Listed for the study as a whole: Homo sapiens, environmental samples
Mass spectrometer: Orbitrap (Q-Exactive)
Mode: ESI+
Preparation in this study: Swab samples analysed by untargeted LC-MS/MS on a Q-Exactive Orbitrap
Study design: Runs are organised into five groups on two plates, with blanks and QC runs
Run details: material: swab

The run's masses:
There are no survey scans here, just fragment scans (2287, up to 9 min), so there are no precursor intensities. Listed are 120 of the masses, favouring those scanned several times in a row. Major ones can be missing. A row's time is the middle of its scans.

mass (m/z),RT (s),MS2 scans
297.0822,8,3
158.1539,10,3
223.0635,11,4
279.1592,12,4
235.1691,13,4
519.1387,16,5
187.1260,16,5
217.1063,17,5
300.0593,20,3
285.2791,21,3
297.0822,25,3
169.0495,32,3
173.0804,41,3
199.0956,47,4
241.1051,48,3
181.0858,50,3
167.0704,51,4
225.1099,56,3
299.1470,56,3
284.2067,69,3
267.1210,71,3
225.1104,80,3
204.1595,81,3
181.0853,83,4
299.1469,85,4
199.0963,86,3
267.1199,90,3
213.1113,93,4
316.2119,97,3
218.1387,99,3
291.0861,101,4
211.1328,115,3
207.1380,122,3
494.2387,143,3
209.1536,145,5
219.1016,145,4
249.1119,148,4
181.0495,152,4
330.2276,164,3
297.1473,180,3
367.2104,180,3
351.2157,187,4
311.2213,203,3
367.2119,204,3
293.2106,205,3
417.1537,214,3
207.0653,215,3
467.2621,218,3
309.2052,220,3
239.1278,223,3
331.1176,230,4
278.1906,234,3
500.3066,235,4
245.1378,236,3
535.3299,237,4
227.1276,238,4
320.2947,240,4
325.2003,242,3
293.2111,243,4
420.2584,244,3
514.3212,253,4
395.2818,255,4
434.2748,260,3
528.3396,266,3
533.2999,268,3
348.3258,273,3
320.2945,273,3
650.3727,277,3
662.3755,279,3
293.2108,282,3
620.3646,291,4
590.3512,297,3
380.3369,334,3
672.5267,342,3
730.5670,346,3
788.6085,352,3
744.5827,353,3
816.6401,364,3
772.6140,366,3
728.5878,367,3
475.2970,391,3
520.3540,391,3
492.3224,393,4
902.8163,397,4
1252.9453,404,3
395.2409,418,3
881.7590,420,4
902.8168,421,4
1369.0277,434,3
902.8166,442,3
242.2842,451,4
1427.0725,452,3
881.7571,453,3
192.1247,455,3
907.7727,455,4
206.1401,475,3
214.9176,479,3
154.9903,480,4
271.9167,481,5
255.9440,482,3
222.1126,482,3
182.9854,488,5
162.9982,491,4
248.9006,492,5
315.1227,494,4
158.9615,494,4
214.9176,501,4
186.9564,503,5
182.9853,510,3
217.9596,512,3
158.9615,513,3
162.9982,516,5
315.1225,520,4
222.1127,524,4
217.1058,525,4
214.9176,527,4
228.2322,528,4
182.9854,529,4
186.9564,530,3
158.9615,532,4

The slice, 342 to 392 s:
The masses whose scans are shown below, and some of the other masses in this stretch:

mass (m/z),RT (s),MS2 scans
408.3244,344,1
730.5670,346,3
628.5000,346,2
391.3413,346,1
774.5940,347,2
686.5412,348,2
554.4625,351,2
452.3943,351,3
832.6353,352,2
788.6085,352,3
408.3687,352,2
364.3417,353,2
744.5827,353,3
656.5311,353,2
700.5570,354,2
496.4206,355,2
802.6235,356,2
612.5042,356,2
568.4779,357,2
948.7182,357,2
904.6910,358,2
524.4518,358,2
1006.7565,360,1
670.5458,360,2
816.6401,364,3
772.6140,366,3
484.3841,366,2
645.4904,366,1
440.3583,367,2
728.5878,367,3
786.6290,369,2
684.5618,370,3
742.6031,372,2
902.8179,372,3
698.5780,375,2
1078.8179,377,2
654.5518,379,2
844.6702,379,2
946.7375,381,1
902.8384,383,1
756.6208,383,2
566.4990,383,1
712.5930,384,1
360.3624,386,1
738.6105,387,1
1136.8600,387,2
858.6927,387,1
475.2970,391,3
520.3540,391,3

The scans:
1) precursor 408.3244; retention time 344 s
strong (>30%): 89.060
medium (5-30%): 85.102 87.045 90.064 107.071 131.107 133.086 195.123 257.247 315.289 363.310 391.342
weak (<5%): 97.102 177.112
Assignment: Fragments with one fitting formula: 133.086 C6H13O3+, 131.107 C7H15O2+, 107.071 C4H11O3+, 89.060 C4H9O2+, 87.045 C4H7O2+, 85.102 C6H13+. Possible markers: 133.086 (polyethylene glycol unit), 89.060 (polyethylene glycol unit). Formula: undetermined. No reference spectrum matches.

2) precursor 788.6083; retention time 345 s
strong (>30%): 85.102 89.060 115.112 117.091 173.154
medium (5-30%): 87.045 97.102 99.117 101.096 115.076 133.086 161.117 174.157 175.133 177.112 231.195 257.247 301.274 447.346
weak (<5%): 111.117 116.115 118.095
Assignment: C40H86NO13+; most likely C40H82O13 as [M+NH4]+. No structure assigned. Class: Organooxygen compounds.
Peak assignments:
- 85.102: C6H13+
- 87.045: C4H7O2+
- 89.060: C4H9O2+
- 97.102: C7H13+
- 99.117: C7H15+
- 101.096: C6H13O+
- 111.117: C8H15+
- 115.076: C6H11O2+
- 115.112: C7H15O+
- 117.091: C6H13O2+
- 133.086: C6H13O3+
- 161.117: C8H17O3+
- 173.154: C10H21O2+
- 175.133: C9H19O3+
- 177.112: C8H17O4+
- 231.195: C13H27O3+
- 257.247: C16H33O2+
- 301.274: C18H37O3+

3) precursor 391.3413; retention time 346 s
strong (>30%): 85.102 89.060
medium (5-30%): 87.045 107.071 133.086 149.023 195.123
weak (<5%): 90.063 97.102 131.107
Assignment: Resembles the [M+H]+ spectrum of 3,6,9,12-Tetraoxatetracosan-1-ol (CCCCCCCCCCCCOCCOCCOCCOCCO, m/z 363.3105); the precursor differs by +C2H4. Ion C22H47O5+, neutral C22H46O5. The scaffold is a hypothesis.
Peak assignments:
- 85.102: C6H13+
- 87.045: C4H7O2+
- 97.102: C7H13+
- 107.071: C4H11O3+
- 195.123: C8H19O5+

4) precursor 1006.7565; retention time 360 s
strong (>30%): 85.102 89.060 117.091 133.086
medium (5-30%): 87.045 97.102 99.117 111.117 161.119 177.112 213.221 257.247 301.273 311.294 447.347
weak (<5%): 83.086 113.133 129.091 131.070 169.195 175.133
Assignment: Fragments with one fitting formula: 133.086 C6H13O3+, 117.091 C6H13O2+, 111.117 C8H15+, 99.117 C7H15+, 97.102 C7H13+, 89.060 C4H9O2+, 87.045 C4H7O2+, 85.102 C6H13+. Possible markers: 133.086 (polyethylene glycol unit), 89.060 (polyethylene glycol unit). Formula: undetermined. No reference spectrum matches.

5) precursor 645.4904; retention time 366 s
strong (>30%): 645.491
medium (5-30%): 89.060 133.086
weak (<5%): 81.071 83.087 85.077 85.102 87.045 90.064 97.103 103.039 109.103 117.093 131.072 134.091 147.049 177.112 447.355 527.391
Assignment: C34H70NaO9+; most likely C34H70O9 as [M+Na]+. No structure assigned. Class: Organooxygen compounds. This ion alone may not settle the call.
Peak assignments:
- 85.102: C6H13+
- 87.045: C4H7O2+
- 103.039: C4H7O3+
- 527.391: C28H56NaO7+
- 645.491: precursor

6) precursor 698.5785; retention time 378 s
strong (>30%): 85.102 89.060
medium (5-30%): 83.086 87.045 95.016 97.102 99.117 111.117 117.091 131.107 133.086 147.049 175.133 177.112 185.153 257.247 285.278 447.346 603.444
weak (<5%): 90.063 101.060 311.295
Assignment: C37H80NO10+; most likely C37H76O10 as [M+NH4]+. No structure assigned. Class: Organooxygen compounds.
Peak assignments:
- 83.086: C6H11+
- 85.102: C6H13+
- 87.045: C4H7O2+
- 97.102: C7H13+
- 99.117: C7H15+
- 101.060: C5H9O2+
- 111.117: C8H15+
- 117.091: C6H13O2+
- 131.107: C7H15O2+
- 175.133: C9H19O3+
- 185.153: C11H21O2+
- 257.247: C16H33O2+
- 285.278: C18H37O2+
- 311.295: C20H39O2+
Possible structures for C37H76O10 [M+NH4]+ (probability):
- CCCCCCCCCCCCCCOCC(C)OCC(C)OCC(C)OCC(C)OCC(C)OCCOCCOCCOCCO (10%)
- not listed (90%)

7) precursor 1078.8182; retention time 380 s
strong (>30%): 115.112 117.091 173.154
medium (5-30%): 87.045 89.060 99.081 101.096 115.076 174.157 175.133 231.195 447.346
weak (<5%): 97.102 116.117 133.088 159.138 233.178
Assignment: Fragments with one fitting formula: 117.091 C6H13O2+, 115.112 C7H15O+, 115.076 C6H11O2+, 101.096 C6H13O+, 99.081 C6H11O+, 89.060 C4H9O2+, 87.045 C4H7O2+. Formula: undetermined. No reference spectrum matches.

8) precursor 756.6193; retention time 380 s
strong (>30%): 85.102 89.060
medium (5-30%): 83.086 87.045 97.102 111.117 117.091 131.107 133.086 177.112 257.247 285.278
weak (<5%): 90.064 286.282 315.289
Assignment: C40H86NO11+; most likely C40H82O11 as [M+NH4]+. No structure assigned.
Peak assignments:
- 83.086: C6H11+
- 85.102: C6H13+
- 87.045: C4H7O2+
- 97.102: C7H13+
- 111.117: C8H15+
- 117.091: C6H13O2+
- 131.107: C7H15O2+
- 257.247: C16H33O2+
- 285.278: C18H37O2+
- 315.289: C19H39O3+
Possible structures for C40H82O11 [M+NH4]+ (probability):
- CCCCCCCCCCCCCCOCCOCCOCCOCCOCCOCCOCCOCCOCCOCCOCCCCCC (in silico) (5%)
- CCCCCCCCCCCCCCOCC(C)OCC(C)OCC(C)OCC(C)OCC(C)OCC(C)OCCOCCOCCOCCO (5%)
- not listed (90%)

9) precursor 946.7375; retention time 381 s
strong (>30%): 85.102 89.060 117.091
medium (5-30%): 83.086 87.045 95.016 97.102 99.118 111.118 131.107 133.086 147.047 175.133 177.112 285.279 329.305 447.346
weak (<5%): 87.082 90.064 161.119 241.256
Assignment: Fragments with one fitting formula: 133.086 C6H13O3+, 131.107 C7H15O2+, 117.091 C6H13O2+, 97.102 C7H13+, 89.060 C4H9O2+, 87.045 C4H7O2+, 85.102 C6H13+, 83.086 C6H11+. Possible markers: 133.086 (polyethylene glycol unit), 89.060 (polyethylene glycol unit). Formula: undetermined. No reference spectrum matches.

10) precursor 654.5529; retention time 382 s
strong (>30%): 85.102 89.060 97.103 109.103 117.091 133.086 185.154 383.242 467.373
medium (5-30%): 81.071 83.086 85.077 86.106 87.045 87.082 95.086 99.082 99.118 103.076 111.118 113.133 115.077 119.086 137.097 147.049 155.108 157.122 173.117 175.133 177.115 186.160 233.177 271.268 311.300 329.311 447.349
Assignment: Ion formula probably C35H76NO9+. Class: Organooxygen compounds.
Peak assignments:
- 81.071: C6H9+
- 83.086: C6H11+
- 85.102: C6H13+
- 87.045: C4H7O2+
- 95.086: C7H11+
- 103.076: C5H11O2+
- 113.133: C8H17+
- 117.091: C6H13O2+
- 119.086: C9H11+
- 157.122: C9H17O2+
- 173.117: C9H17O3+
- 175.133: C9H19O3+
- 177.115: C11H15NO+•
- 185.154: C11H21O2+
Possible structures for C35H72O9 [M+NH4]+ (probability):
- CCCCCCCCCCCCCCOCC(C)OCC(C)OCC(C)OCC(C)OCC(C)OCCOCCOCCO (24%)
- CCCCCCCCCCCCCCCOCC(C)OCC(C)OCC(C)OCC(C)OCCOCCOCCOCCO (12%)
- CCCCCCCCCCCCCOCC(C)OCC(C)OCC(C)OCC(C)OCC(C)OCC(C)OCCOCCO (4%)
- not listed (60%)

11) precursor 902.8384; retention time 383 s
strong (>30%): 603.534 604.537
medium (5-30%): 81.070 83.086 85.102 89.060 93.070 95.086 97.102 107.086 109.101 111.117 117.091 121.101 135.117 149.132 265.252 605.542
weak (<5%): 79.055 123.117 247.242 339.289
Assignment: Fragments with one fitting formula: 149.132 C11H17+, 135.117 C10H15+, 121.101 C9H13+, 117.091 C6H13O2+, 111.117 C8H15+, 109.101 C8H13+, 107.086 C8H11+, 97.102 C7H13+, 95.086 C7H11+, 93.070 C7H9+, 89.060 C4H9O2+, 85.102 C6H13+, 83.086 C6H11+, 81.070 C6H9+. Possible markers: 89.060 (polyethylene glycol unit). Formula: undetermined. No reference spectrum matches.

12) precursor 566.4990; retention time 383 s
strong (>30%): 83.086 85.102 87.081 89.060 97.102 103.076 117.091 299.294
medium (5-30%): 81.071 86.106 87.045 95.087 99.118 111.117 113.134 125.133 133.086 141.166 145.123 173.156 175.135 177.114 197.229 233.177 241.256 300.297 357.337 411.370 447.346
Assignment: Tentatively CCCCCCCCCCCCCCCOCC(C)OCC(C)OCC(C)OCC(C)OCCOCCO or a related isomer (C31H64O7, [M+NH4]+). Class: Organooxygen compounds.
Peak assignments:
- 81.071: C6H9+
- 83.086: C6H11+
- 85.102: C6H13+
- 87.045: C4H7O2+
- 87.081: C5H11O+
- 95.087: C7H11+
- 97.102: C7H13+
- 103.076: C5H11O2+
- 111.117: C8H15+
- 117.091: C6H13O2+
- 125.133: C9H17+
- 145.123: C8H17O2+
- 175.135: C12H17N+•
- 299.294: C19H39O2+

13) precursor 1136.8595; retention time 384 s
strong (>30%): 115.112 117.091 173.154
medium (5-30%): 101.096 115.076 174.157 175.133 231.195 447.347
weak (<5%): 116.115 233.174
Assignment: Fragments with one fitting formula: 117.091 C6H13O2+, 115.112 C7H15O+, 115.076 C6H11O2+, 101.096 C6H13O+. Formula: undetermined. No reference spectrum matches.

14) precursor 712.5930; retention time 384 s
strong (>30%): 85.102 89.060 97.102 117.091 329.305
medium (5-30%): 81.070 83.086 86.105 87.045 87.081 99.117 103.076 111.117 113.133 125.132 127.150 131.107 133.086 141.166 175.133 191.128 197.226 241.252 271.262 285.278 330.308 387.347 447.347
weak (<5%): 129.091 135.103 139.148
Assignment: C38H82NO10+; most likely C38H78O10 as [M+NH4]+. No structure assigned.
Peak assignments:
- 81.070: C6H9+
- 83.086: C6H11+
- 85.102: C6H13+
- 87.045: C4H7O2+
- 87.081: C5H11O+
- 97.102: C7H13+
- 99.117: C7H15+
- 103.076: C5H11O2+
- 111.117: C8H15+
- 113.133: C8H17+
- 117.091: C6H13O2+
- 125.132: C9H17+
- 129.091: C7H13O2+
- 131.107: C7H15O2+
- 139.148: C10H19+
- 175.133: C9H19O3+
- 191.128: C9H19O4+
- 197.226: C14H29+
- 241.252: C16H33O+
- 329.305: C20H41O3+
- 387.347: C23H47O4+
Possible structures for C38H78O10 [M+NH4]+ (probability):
- CCCCCCCCCCCCCCOCCOCCOCCOC(C)COC(C)COC(C)COC(C)COC(C)COC(C)CO (in silico) (8%)
- CCCCCCCCCCCCCCOCC(C)OCC(C)OCC(C)OCC(C)OCC(C)OCC(C)OCCOCCOCCO (6%)
- not listed (86%)

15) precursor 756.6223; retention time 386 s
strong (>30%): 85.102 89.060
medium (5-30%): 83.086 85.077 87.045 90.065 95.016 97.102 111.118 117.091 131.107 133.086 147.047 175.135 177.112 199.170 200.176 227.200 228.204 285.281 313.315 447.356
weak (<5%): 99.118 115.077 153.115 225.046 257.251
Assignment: Ion formula probably C40H86NO11+.
Peak assignments:
- 83.086: C6H11+
- 85.102: C6H13+
- 87.045: C4H7O2+
- 97.102: C7H13+
- 117.091: C6H13O2+
- 131.107: C7H15O2+
- 199.170: C12H23O2+
- 227.200: C14H27O2+

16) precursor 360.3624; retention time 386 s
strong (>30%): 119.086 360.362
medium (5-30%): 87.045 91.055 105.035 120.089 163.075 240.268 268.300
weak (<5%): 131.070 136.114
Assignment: C25H46N+; most likely C25H46N as [M]+. No structure assigned. Class: Benzene and substituted derivatives. This scan alone may not settle the call.
Peak assignments:
- 91.055: C7H7+
- 119.086: C9H11+
- 240.268: C16H34N+
- 268.300: C18H38N+ (loss of C7H8)
- 360.362: precursor
Possible structures for C25H46N [M]+ (probability):
- (4-ethylphenyl)methyl-dimethyl-tetradecylazanium, CCCCCCCCCCCCCC[N+](C)(C)Cc1ccc(CC)cc1 (42%)
- not listed (58%)

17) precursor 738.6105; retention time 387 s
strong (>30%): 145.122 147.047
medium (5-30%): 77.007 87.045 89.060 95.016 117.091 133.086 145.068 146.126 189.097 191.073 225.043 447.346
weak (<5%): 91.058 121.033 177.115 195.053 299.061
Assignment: Ion formula probably C40H84NO10+. This ion alone may not settle the call.
Peak assignments:
- 87.045: C4H7O2+
- 117.091: C6H13O2+
- 145.122: C8H17O2+

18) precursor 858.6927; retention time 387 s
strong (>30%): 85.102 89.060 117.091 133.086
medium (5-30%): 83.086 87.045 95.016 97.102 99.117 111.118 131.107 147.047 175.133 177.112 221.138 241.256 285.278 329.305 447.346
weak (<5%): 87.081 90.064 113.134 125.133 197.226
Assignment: C45H96NO13+; most likely C45H92O13 as [M+NH4]+. No structure assigned. Class: Organooxygen compounds.
Peak assignments:
- 83.086: C6H11+
- 85.102: C6H13+
- 87.045: C4H7O2+
- 87.081: C5H11O+
- 97.102: C7H13+
- 99.117: C7H15+
- 117.091: C6H13O2+
- 125.133: C9H17+
- 131.107: C7H15O2+
- 175.133: C9H19O3+
- 197.226: C14H29+
- 285.278: C18H37O2+
- 329.305: C20H41O3+
- 447.346: C28H47O4+

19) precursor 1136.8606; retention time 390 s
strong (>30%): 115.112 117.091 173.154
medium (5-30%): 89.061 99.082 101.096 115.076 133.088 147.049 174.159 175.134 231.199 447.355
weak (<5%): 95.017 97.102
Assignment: Fragments with one fitting formula: 117.091 C6H13O2+, 115.112 C7H15O+, 115.076 C6H11O2+, 101.096 C6H13O+. Formula: undetermined. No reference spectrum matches.

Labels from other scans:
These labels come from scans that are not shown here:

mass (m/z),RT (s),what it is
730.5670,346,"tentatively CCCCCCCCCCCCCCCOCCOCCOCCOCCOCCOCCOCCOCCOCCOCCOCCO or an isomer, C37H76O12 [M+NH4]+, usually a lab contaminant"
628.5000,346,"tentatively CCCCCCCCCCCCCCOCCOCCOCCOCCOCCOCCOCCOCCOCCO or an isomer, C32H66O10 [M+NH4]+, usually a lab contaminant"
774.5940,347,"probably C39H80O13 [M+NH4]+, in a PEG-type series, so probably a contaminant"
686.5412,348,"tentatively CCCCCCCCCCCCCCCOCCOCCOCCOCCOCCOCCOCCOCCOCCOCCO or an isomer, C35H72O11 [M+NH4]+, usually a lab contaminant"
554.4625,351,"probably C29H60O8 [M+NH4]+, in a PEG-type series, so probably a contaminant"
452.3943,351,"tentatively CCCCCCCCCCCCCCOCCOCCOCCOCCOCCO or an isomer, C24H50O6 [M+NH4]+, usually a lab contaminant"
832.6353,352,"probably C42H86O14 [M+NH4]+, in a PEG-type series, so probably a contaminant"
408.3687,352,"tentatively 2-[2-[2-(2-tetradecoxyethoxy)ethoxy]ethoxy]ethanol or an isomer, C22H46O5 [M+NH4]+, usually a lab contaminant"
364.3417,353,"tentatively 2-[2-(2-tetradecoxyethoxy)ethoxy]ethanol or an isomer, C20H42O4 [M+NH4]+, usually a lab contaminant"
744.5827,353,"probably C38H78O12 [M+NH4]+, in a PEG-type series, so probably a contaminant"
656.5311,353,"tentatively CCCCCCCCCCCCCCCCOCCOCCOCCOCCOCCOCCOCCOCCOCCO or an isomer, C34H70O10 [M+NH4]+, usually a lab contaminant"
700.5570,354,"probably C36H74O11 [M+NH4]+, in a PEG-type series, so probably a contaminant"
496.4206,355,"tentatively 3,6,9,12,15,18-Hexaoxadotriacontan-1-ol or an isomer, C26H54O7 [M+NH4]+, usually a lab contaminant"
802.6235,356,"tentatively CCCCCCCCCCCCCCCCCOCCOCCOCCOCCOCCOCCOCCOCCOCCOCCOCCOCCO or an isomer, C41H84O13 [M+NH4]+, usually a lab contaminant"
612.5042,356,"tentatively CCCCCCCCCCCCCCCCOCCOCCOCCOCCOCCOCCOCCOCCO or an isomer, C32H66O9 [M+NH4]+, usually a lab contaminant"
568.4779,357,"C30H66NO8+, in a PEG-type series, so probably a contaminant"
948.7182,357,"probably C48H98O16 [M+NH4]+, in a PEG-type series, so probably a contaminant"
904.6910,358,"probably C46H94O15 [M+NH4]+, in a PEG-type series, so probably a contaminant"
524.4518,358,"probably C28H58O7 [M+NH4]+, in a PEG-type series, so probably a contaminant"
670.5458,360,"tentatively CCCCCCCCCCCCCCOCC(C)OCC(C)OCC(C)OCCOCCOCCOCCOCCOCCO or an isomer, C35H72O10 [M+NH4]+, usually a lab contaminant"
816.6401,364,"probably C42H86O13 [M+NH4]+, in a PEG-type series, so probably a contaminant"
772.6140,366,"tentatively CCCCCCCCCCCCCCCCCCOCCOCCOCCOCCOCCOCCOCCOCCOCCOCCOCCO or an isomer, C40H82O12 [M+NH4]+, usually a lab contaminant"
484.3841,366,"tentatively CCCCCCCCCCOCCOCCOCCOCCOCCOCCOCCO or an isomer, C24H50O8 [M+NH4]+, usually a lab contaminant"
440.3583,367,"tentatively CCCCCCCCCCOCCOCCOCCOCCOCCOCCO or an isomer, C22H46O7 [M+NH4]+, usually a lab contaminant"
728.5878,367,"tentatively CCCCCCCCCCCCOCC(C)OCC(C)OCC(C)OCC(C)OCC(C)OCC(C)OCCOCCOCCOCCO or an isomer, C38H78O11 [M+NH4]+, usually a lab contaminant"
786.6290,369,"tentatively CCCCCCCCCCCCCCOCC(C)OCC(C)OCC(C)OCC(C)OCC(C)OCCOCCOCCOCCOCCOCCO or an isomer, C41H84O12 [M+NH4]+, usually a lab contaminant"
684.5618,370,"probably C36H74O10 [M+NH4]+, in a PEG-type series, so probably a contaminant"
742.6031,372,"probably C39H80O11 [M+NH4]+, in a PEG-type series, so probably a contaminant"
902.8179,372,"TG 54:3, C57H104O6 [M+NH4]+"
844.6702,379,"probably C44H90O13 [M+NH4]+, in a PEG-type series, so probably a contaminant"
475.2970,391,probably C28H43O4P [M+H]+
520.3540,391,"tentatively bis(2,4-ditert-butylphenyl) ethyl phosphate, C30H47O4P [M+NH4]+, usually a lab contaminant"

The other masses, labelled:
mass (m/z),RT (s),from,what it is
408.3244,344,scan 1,no label
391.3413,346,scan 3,probably C22H46O5 [M+H]+
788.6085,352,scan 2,"probably C40H82O13 [M+NH4]+, in a PEG-type series, so probably a contaminant"
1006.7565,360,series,"likely a PEG-type polymer or detergent, one of a series 44.026 Da apart in neutral mass"
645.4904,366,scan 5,probably C34H70O9 [M+Na]+
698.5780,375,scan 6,"probably C37H76O10 [M+NH4]+, in a PEG-type series, so probably a contaminant"
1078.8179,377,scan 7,no label
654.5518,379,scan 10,"tentatively C35H76NO9+, in a PEG-type series, so probably a contaminant"
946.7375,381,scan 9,no label
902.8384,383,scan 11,no label
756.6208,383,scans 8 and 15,"probably C40H82O11 [M+NH4]+, in a PEG-type series, so probably a contaminant"
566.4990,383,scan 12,"tentatively CCCCCCCCCCCCCCCOCC(C)OCC(C)OCC(C)OCC(C)OCCOCCO or an isomer, C31H64O7 [M+NH4]+, usually a lab contaminant"
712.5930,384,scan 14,"probably C38H78O10 [M+NH4]+, in a PEG-type series, so probably a contaminant"
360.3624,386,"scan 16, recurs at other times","probably C25H46N [M]+ (perhaps background, or a peak's tail)"
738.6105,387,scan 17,tentatively C40H84NO10+
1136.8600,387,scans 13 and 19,no label
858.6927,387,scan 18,probably C45H92O13 [M+NH4]+